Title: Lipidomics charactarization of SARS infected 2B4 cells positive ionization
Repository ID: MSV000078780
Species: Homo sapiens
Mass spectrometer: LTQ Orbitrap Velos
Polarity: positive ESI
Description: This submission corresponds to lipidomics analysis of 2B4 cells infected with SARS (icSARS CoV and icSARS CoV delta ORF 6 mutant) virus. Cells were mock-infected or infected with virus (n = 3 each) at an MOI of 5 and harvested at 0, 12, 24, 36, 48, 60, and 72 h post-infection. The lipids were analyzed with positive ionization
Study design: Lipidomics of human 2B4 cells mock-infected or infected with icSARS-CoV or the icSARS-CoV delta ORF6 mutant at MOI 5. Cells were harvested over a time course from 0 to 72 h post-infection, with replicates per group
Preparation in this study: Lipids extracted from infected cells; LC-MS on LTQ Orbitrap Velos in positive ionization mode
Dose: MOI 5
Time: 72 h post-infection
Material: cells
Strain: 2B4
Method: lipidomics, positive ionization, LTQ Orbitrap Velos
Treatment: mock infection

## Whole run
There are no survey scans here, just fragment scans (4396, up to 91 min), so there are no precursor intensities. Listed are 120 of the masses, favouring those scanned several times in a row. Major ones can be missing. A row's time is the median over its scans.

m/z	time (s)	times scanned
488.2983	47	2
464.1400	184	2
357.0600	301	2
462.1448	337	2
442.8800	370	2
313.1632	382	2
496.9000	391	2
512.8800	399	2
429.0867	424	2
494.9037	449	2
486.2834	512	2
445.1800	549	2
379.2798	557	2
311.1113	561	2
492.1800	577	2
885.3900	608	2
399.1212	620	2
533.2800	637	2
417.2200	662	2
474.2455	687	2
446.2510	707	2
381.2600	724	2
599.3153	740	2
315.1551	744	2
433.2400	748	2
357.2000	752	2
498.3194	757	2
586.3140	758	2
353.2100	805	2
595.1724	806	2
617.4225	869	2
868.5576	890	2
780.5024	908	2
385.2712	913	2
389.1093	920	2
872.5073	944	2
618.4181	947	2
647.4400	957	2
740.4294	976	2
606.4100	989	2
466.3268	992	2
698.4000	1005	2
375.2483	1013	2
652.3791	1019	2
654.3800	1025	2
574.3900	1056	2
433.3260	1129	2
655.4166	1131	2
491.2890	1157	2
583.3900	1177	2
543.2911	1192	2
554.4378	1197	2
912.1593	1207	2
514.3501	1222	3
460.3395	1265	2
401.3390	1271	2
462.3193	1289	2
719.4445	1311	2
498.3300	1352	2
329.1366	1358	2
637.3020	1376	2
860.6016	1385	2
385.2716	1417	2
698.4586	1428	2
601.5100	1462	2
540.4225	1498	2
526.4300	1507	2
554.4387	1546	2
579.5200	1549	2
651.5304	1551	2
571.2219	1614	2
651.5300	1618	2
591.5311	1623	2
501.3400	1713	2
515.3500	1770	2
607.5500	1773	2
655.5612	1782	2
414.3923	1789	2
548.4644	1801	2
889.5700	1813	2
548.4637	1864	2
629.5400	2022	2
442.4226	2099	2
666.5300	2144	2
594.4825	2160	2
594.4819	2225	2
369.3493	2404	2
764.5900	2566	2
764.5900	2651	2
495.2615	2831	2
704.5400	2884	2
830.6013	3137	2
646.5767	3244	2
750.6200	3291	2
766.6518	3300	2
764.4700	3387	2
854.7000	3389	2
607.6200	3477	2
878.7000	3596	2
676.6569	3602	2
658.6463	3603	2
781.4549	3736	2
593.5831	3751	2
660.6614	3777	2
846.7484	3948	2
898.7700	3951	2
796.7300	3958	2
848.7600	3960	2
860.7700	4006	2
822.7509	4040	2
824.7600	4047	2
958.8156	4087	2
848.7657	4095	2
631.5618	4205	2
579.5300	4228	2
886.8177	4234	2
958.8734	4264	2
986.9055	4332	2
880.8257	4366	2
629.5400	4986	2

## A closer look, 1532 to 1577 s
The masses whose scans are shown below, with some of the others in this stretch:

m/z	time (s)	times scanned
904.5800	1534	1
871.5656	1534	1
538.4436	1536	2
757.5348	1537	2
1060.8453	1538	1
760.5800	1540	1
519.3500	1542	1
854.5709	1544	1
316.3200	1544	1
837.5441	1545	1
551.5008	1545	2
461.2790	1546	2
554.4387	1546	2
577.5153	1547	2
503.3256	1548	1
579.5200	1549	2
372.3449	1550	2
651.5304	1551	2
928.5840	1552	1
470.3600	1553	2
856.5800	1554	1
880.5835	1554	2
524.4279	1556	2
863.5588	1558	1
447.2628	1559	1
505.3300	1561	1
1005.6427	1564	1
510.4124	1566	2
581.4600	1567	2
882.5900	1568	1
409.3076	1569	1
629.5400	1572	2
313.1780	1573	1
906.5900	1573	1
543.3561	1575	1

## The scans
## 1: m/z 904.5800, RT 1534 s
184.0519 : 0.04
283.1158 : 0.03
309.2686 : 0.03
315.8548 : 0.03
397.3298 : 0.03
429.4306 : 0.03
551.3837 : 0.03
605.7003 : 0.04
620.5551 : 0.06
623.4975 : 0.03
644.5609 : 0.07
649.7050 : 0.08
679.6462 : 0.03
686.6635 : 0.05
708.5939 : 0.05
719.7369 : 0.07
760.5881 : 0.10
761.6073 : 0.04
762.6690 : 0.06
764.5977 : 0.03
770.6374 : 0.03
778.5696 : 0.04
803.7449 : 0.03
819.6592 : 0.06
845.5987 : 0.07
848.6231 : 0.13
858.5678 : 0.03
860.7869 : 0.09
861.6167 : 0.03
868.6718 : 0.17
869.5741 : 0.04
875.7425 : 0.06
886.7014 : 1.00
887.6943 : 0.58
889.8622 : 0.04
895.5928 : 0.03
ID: Ion formula probably C47H85NO13P+. What was isolated is the M+2 isotope of that ion.

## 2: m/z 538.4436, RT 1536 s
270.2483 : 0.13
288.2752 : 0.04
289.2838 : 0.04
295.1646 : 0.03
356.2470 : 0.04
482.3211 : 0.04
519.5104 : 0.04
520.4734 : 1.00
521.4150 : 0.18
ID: Ion formula probably C32H60NO5+. A better scan would help confirm this.

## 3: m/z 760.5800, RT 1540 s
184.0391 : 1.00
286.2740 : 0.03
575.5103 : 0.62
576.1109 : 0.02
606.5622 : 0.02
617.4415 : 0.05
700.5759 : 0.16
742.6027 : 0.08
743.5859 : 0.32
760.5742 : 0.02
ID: Likely formula C42H82NO8P ([M+H]+, ion C42H83NO8P+). Estimated probability 0.85. Class: Glycerophospholipids.
Peak assignments:
184.0391: C11H6NO2+
760.5742: C42H83NO8P+ (precursor)

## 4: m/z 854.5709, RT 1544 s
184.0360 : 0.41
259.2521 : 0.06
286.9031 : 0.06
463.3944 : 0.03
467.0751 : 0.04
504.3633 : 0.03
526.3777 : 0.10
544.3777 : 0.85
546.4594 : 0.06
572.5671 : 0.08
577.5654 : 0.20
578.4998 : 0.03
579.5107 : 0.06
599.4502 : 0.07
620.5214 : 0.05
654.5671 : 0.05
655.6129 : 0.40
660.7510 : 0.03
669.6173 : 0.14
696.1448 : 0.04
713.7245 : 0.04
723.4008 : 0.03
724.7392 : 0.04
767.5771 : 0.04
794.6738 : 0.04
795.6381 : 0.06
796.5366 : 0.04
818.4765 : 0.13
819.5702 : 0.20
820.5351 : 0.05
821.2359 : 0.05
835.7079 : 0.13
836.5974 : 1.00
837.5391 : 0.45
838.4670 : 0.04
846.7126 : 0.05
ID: Ion formula probably C43H85NO13P+. A better scan would help confirm this.

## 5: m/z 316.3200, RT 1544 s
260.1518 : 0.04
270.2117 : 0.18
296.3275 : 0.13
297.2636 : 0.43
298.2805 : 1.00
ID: Ion formula probably C19H42NO2+. A better scan would help confirm this.

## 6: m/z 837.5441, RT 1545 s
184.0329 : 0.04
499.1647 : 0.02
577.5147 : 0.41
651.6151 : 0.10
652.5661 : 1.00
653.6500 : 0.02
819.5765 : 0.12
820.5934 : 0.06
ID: Ion formula probably C43H82O13P+. This ion alone may not settle the call.

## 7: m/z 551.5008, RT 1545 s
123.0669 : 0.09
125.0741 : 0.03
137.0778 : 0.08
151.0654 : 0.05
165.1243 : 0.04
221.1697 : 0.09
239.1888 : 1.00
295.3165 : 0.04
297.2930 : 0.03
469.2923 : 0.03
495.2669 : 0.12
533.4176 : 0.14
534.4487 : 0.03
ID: The ion is C35H67O4+. A better scan would help confirm this.

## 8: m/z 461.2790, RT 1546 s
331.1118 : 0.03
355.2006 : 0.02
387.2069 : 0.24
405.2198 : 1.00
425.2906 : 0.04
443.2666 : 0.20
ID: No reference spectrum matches. Tentative formulas, best first: C26H41N2O3S+ 0.14.

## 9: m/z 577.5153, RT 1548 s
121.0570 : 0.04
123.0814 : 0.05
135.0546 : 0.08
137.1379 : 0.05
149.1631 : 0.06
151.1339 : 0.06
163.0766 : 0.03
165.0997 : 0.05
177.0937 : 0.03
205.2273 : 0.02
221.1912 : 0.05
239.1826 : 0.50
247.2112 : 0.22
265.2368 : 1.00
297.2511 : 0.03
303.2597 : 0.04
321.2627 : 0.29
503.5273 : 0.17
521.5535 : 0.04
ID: The ion is C37H69O4+. A better scan would help confirm this. Much of the strong signal is not assigned to this ion.

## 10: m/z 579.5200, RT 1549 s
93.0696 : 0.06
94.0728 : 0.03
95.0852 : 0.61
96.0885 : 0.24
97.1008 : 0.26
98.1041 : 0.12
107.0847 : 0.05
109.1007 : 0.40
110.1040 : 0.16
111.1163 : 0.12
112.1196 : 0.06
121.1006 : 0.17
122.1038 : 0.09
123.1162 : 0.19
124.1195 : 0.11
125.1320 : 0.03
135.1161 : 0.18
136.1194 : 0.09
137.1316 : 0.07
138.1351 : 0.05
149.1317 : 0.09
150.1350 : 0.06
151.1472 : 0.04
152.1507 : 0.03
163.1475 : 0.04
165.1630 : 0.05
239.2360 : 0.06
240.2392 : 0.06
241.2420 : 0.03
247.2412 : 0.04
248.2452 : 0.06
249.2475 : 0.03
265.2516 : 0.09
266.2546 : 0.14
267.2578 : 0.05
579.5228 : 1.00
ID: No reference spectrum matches. Formula: undetermined. Low-mass fragments fit 165.1630 C12H21+, 163.1475 C12H19+, 151.1472 C11H19+, 149.1317 C11H17+, 137.1316 C10H17+, 135.1161 C10H15+, 125.1320 C9H17+, 123.1162 C9H15+, 121.1006 C9H13+, 111.1163 C8H15+, 109.1007 C8H13+, 107.0847 C8H11+, 97.1008 C7H13+, 95.0852 C7H11+, 93.0696 C7H9+.

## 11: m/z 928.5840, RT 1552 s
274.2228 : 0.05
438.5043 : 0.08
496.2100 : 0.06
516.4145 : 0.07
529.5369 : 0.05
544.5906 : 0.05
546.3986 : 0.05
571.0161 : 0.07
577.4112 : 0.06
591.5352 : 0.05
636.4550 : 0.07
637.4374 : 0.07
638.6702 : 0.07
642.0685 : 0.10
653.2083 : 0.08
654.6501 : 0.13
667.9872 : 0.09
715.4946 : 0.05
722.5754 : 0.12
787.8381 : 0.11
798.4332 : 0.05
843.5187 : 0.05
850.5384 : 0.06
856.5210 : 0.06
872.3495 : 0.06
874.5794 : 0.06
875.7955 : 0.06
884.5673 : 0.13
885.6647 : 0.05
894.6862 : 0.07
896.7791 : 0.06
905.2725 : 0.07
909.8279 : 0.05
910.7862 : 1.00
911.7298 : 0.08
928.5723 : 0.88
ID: Ion formula probably C49H87NO13P+. A better scan would help confirm this.

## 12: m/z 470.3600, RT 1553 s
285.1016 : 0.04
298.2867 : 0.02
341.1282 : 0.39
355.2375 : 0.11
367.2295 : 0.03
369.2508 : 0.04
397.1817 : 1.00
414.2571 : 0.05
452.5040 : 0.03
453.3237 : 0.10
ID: The ion is C30H48NO3+. A better scan would help confirm this. Much of the strong signal is not assigned to this ion.

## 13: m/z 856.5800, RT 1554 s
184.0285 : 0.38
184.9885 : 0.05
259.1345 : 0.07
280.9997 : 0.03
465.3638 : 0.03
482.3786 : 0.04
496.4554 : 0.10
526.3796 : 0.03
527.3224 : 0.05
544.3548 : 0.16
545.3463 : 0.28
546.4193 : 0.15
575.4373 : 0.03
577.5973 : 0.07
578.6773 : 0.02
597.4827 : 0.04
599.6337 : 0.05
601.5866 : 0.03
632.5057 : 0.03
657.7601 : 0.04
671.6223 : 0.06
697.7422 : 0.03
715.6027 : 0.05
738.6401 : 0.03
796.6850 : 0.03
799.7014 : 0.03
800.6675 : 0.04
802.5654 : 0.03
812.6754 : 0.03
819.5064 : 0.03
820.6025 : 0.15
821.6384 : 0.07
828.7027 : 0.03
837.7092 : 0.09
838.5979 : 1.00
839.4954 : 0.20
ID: Ion formula probably C50H83NO8P+.

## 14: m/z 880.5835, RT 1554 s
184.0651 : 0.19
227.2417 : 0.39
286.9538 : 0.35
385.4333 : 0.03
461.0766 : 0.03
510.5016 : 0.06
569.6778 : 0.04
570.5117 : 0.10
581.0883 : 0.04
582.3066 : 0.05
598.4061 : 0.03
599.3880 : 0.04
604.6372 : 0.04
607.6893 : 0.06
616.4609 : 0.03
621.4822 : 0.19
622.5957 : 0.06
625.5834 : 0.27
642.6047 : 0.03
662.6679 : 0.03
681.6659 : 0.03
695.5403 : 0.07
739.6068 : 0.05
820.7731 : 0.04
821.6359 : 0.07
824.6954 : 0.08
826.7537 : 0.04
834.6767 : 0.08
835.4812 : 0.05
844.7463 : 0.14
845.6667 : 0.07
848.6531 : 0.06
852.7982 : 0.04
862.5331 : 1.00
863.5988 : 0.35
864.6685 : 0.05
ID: Ion formula probably C45H87NO13P+. A better scan would help confirm this. Much of the strong signal is not assigned to this ion.

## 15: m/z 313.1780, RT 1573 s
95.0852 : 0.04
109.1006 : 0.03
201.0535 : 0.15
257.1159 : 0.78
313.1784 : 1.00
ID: The ion is C20H25O3+. Estimated probability 1.00.
Peak assignments:
95.0852: C7H11+
201.0535: C12H9O3+ loss of C8H16
257.1159: C16H17O3+ loss of C4H8
313.1784: C20H25O3+ (precursor)

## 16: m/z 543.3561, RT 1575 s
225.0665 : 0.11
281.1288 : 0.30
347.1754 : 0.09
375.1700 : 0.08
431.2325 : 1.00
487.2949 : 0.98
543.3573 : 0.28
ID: Likely formula C33H51O4P ([M+H]+, ion C33H52O4P+). Estimated probability 0.90.
Peak assignments:
225.0665: C11H14O3P+
281.1288: C15H22O3P+
347.1754: C20H28O3P+ loss of C13H24O
375.1700: C21H28O4P+ loss of C12H24
431.2325: C25H36O4P+ loss of C8H16
487.2949: C29H44O4P+ loss of C4H8
543.3573: C33H52O4P+ (precursor)

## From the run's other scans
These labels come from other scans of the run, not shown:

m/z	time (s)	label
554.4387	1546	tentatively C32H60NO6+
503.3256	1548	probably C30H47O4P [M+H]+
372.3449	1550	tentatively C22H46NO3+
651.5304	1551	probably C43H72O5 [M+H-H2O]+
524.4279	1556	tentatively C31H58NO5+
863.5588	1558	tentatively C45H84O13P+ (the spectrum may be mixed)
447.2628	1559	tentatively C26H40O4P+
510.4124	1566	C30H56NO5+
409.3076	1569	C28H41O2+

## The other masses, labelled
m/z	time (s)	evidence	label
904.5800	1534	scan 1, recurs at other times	perhaps an isotope peak of C47H85NO13P+ (perhaps background, or a peak's tail)
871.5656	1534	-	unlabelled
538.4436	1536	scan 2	tentatively C32H60NO5+
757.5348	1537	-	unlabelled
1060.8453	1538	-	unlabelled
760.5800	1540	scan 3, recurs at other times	probably C42H82NO8P [M+H]+ (perhaps background, or a peak's tail)
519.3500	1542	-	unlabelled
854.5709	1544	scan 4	tentatively C43H85NO13P+
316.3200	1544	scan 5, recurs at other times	tentatively C19H42NO2+ (perhaps background, or a peak's tail)
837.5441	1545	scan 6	tentatively C43H82O13P+
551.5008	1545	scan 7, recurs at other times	probably C35H67O4+ (perhaps background, or a peak's tail)
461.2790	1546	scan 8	unlabelled
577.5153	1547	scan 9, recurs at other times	probably C37H69O4+ (the spectrum may be mixed) (perhaps background, or a peak's tail)
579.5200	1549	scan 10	unlabelled
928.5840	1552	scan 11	tentatively C49H87NO13P+
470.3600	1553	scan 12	probably C30H48NO3+ (the spectrum may be mixed)
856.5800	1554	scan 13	tentatively C50H83NO8P+
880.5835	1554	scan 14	tentatively C45H87NO13P+ (the spectrum may be mixed)
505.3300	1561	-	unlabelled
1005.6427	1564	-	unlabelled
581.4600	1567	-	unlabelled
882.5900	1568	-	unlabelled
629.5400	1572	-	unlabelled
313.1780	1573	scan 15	C20H25O3+
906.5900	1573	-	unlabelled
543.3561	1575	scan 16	probably C33H51O4P [M+H]+